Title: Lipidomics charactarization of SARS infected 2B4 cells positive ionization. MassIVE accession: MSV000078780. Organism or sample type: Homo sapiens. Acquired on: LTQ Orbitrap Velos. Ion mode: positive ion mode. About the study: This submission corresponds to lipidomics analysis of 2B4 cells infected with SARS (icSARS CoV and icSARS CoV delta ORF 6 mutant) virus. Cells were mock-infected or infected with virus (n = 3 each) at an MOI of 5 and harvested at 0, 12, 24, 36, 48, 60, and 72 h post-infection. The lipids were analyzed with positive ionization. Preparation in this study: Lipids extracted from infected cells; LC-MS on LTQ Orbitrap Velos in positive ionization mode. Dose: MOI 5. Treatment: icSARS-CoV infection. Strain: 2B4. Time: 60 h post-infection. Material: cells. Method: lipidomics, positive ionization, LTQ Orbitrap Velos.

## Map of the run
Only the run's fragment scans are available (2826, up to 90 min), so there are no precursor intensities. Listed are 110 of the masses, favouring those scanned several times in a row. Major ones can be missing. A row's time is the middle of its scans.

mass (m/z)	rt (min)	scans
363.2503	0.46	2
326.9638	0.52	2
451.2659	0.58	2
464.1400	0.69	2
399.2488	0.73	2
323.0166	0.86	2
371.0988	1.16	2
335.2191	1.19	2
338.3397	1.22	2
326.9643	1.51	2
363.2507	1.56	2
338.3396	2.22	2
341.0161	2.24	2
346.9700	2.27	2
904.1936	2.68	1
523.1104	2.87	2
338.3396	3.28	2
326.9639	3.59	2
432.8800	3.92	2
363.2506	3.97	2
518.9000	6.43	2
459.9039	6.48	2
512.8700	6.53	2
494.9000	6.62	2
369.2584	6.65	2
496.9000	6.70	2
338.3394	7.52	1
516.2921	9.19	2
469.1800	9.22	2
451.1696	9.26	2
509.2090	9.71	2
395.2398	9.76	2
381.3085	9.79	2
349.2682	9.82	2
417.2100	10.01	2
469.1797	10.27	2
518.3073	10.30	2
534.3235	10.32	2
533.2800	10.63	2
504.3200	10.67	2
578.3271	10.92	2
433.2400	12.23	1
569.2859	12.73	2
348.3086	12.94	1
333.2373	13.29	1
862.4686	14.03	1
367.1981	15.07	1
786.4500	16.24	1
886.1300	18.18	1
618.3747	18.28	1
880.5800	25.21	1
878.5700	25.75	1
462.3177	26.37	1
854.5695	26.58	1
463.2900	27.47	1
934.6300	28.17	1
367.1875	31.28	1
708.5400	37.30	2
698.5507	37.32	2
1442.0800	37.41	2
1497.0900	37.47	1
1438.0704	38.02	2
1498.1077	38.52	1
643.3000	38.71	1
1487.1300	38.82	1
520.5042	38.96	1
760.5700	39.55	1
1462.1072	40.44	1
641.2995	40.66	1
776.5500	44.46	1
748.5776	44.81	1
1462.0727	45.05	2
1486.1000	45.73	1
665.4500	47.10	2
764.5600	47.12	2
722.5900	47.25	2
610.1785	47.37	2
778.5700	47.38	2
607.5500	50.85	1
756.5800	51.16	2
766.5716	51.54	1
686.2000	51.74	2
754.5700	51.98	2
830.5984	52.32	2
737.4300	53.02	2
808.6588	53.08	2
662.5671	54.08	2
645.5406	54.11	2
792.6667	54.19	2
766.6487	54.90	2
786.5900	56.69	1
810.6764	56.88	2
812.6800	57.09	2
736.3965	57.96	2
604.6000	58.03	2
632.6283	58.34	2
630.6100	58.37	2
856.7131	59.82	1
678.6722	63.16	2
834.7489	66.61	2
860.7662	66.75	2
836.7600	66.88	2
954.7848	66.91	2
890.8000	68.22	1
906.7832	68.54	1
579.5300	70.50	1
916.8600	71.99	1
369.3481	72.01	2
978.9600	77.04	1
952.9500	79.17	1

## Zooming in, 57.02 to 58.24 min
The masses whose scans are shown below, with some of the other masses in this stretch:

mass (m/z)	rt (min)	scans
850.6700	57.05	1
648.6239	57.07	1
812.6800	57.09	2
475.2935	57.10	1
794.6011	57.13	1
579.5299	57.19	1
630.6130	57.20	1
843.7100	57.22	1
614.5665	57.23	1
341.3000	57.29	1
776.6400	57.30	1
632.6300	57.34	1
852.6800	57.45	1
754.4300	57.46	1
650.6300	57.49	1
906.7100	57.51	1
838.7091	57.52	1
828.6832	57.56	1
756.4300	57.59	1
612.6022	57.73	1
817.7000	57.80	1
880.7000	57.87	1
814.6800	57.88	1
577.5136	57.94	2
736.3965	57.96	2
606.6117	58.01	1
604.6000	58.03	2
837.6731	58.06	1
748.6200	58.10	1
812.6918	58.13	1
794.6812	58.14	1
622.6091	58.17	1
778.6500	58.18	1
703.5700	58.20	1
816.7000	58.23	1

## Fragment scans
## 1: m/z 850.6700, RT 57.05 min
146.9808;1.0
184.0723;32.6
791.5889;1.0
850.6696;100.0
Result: Ion formula probably C50H93NO7P+. A better scan would help confirm this.
Peak formulas, by exact mass:
  184.0723 = C5H15NO4P+
  850.6696 = C50H93NO7P+ (precursor)

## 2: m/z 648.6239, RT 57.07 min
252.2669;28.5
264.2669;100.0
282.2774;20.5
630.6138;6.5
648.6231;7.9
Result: ceramide; Cer 18:1;O2/24:1; C42H81NO3; [M+H]+.
Peak formulas, by exact mass:
  252.2669 = C17H34N+
  264.2669 = C18H34N+
  282.2774 = C18H36NO+
  630.6138 = C42H80NO2+ (loss of H2O)
  648.6231 = C42H82NO3+ (precursor)

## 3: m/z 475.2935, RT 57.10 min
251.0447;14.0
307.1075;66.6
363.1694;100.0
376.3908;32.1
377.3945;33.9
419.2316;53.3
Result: Ion C28H44O4P+, likely [M+H]+ of C28H43O4P; structure open.
Structure candidates for C28H43O4P [M+H]+, most likely first:
  bis(2,4-ditert-butylphenyl) hydrogen phosphate, CC(C)(C)c1ccc(OP(=O)(O)Oc2ccc(C(C)(C)C)cc2C(C)(C)C)c(C(C)(C)C)c1: 0.34
  none of these: 0.66
Peak formulas, by exact mass:
  251.0447 = C12H12O4P+
  307.1075 = C16H20O4P+
  363.1694 = C20H28O4P+
  419.2316 = C24H36O4P+ (loss of C4H8)

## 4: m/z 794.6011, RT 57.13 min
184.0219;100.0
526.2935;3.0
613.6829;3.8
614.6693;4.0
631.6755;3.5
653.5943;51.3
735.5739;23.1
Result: Ion formula probably C46H85NO7P+. A better scan would help confirm this. Much of the strong signal is not assigned to this ion.

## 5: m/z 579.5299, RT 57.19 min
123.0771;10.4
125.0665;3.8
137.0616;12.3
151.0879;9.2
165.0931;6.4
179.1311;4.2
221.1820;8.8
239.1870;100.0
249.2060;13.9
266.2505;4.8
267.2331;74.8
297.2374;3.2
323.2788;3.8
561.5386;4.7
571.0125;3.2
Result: The ion is C37H71O4+. A better scan would help confirm this.

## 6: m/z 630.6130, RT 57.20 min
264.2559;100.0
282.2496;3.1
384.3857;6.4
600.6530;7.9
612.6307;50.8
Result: Ion formula probably C42H80NO2+. A better scan would help confirm this. Much of the strong signal is not assigned to this ion.

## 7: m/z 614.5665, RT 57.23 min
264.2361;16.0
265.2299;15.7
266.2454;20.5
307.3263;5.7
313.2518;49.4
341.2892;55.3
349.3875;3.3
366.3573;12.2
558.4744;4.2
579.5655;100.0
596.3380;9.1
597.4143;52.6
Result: The ion is C37H76NO5+.

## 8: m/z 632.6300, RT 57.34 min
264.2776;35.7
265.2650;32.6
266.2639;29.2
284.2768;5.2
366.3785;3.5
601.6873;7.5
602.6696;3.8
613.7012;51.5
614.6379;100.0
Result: Ion formula probably C42H82NO2+. A better scan would help confirm this. Much of the strong signal is not assigned to this ion.

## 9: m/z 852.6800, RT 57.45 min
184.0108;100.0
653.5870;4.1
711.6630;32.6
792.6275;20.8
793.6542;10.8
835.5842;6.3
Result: Likely the lipid PC O-42:4 (C50H94NO7P, [M+H]+). A better scan would help confirm this.
Peak formulas, by exact mass:
  653.5870 = C44H77O3+
  711.6630 = C48H87O3+
  792.6275 = C47H87NO6P+ (loss of C3H8O)

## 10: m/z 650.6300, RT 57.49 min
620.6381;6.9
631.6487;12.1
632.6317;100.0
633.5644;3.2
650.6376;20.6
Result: Likely inorganic or metal-containing ion.

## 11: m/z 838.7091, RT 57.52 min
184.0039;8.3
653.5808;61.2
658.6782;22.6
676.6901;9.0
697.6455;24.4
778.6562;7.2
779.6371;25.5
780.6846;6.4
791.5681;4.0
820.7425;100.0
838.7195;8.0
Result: Ion formula probably C50H96NO8+. A better scan would help confirm this.

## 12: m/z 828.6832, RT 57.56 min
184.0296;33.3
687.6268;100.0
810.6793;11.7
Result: Ion C48H95NO7P+, likely [M+H]+ of C48H94NO7P; structure open. Likely class: Glycerophospholipids. A better scan would help confirm this.
Peak formulas, by exact mass:
  687.6268 = C45H83O4+
  810.6793 = C48H93NO6P+ (loss of H2O)

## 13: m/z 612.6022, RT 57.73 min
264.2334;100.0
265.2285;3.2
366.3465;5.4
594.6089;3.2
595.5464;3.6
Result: Formula candidates: C42H78NO+ 0.28.

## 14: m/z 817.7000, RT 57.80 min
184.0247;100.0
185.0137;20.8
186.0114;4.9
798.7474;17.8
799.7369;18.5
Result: Ion formula probably C47H96N2O6P+. The selected precursor is its M+2 isotope peak.

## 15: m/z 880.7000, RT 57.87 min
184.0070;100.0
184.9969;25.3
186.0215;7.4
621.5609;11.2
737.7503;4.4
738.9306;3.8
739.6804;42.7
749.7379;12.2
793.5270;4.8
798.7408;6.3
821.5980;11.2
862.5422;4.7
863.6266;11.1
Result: Ion formula probably C52H99NO7P+. A better scan would help confirm this.
Peak formulas, by exact mass:
  184.9969 = C7H6O4P+
  621.5609 = C36H78O5P+
  749.7379 = C49H97O4+

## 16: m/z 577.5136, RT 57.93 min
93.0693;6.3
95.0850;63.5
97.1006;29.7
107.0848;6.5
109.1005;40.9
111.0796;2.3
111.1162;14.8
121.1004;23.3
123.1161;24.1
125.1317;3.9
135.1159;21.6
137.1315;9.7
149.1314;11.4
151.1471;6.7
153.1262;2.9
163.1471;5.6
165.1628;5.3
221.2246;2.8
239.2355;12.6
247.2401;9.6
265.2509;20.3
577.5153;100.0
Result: The ion is C37H69O4+.
Peak formulas, by exact mass:
  93.0693 = C7H9+
  95.0850 = C7H11+
  97.1006 = C7H13+
  107.0848 = C8H11+
  109.1005 = C8H13+
  111.1162 = C8H15+
  121.1004 = C9H13+
  123.1161 = C9H15+
  125.1317 = C9H17+
  135.1159 = C10H15+
  137.1315 = C10H17+
  149.1314 = C11H17+
  151.1471 = C11H19+
  153.1262 = C10H17O+
  163.1471 = C12H19+
  165.1628 = C12H21+
  221.2246 = C16H29+
  239.2355 = C16H31O+
  247.2401 = C18H31+
  265.2509 = C18H33O+
  577.5153 = C37H69O4+ (precursor)

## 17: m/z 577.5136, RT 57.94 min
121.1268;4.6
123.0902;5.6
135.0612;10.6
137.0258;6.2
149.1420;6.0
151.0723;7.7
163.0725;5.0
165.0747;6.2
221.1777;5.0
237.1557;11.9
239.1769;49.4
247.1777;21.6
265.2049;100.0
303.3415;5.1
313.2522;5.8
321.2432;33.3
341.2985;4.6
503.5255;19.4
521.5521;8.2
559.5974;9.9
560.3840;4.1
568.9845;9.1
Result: Ion formula probably C37H69O4+. A better scan would help confirm this.

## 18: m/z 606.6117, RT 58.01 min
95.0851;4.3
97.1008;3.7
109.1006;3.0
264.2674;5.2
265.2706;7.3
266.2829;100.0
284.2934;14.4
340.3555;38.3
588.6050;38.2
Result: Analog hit: Cer 40:1;O2 | [M+H]+ | delta -15.9949 | -O. Likely C40H79NO2, observed as [M+H]+. Probably one oxygen fewer (a deoxy form); the site is not known. The link is tentative.
Peak formulas, by exact mass:
  95.0851 = C7H11+
  97.1008 = C7H13+
  109.1006 = C8H13+
  264.2674 = C18H34N+
  266.2829 = C18H36N+
  284.2934 = C18H38NO+
  340.3555 = C22H46NO+
  588.6050 = C40H78NO+ (loss of H2O)

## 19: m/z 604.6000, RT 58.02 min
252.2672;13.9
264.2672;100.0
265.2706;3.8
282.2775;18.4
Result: Level 3: Cer 18:1;O2/22:0 | C40H79NO3 | [M+H-H2O]+. Double-bond positions are not determined.
Peak formulas, by exact mass:
  252.2672 = C17H34N+
  264.2672 = C18H34N+
  282.2775 = C18H36NO+

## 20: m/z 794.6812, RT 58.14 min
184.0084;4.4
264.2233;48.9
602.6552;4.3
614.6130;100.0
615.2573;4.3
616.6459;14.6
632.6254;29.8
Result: Ion formula probably C48H92NO7+. A better scan would help confirm this.

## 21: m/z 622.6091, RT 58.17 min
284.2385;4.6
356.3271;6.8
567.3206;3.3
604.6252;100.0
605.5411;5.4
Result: The ion is C40H80NO3+. A better scan would help confirm this. Much of the strong signal is not assigned to this ion.

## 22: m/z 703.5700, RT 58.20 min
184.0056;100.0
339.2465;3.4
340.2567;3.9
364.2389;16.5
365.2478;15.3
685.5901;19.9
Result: Formula candidates: C39H80N2O6P+ 0.09.

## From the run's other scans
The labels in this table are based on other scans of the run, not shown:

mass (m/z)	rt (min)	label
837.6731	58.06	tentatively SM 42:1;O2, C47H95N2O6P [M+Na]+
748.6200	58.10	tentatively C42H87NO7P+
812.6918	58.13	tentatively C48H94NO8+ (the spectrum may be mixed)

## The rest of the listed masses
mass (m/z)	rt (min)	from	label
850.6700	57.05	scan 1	tentatively C50H93NO7P+
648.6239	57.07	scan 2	Cer 18:1;O2/24:1, C42H81NO3 [M+H]+
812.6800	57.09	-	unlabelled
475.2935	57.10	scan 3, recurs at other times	probably C28H43O4P [M+H]+ (perhaps background, or a peak's tail)
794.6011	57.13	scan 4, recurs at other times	tentatively C46H85NO7P+ (the spectrum may be mixed) (perhaps background, or a peak's tail)
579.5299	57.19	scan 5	probably C37H71O4+
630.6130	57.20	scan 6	tentatively C42H80NO2+ (the spectrum may be mixed)
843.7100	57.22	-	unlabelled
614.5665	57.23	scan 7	probably C37H76NO5+
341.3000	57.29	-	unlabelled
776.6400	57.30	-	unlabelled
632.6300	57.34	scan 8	tentatively C42H82NO2+ (the spectrum may be mixed)
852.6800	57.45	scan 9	likely PC O-42:4, C50H94NO7P [M+H]+
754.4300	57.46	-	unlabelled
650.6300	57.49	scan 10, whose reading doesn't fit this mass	unlabelled
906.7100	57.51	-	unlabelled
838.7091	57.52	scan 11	tentatively C50H96NO8+
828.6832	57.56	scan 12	probably C48H94NO7P [M+H]+
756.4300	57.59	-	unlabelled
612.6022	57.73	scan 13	unlabelled
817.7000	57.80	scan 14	perhaps an isotope peak of C47H96N2O6P+
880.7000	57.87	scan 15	tentatively C52H99NO7P+
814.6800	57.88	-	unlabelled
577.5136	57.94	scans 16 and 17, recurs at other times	C37H69O4+ (perhaps background, or a peak's tail)
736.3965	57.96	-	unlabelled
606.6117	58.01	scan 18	probably C40H79NO2 [M+H]+
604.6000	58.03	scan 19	Cer 18:1;O2/22:0, C40H79NO3 [M+H-H2O]+
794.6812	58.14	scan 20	tentatively C48H92NO7+
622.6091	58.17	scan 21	probably C40H80NO3+ (the spectrum may be mixed)
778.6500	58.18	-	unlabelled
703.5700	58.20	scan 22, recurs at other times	unlabelled (perhaps background, or a peak's tail)
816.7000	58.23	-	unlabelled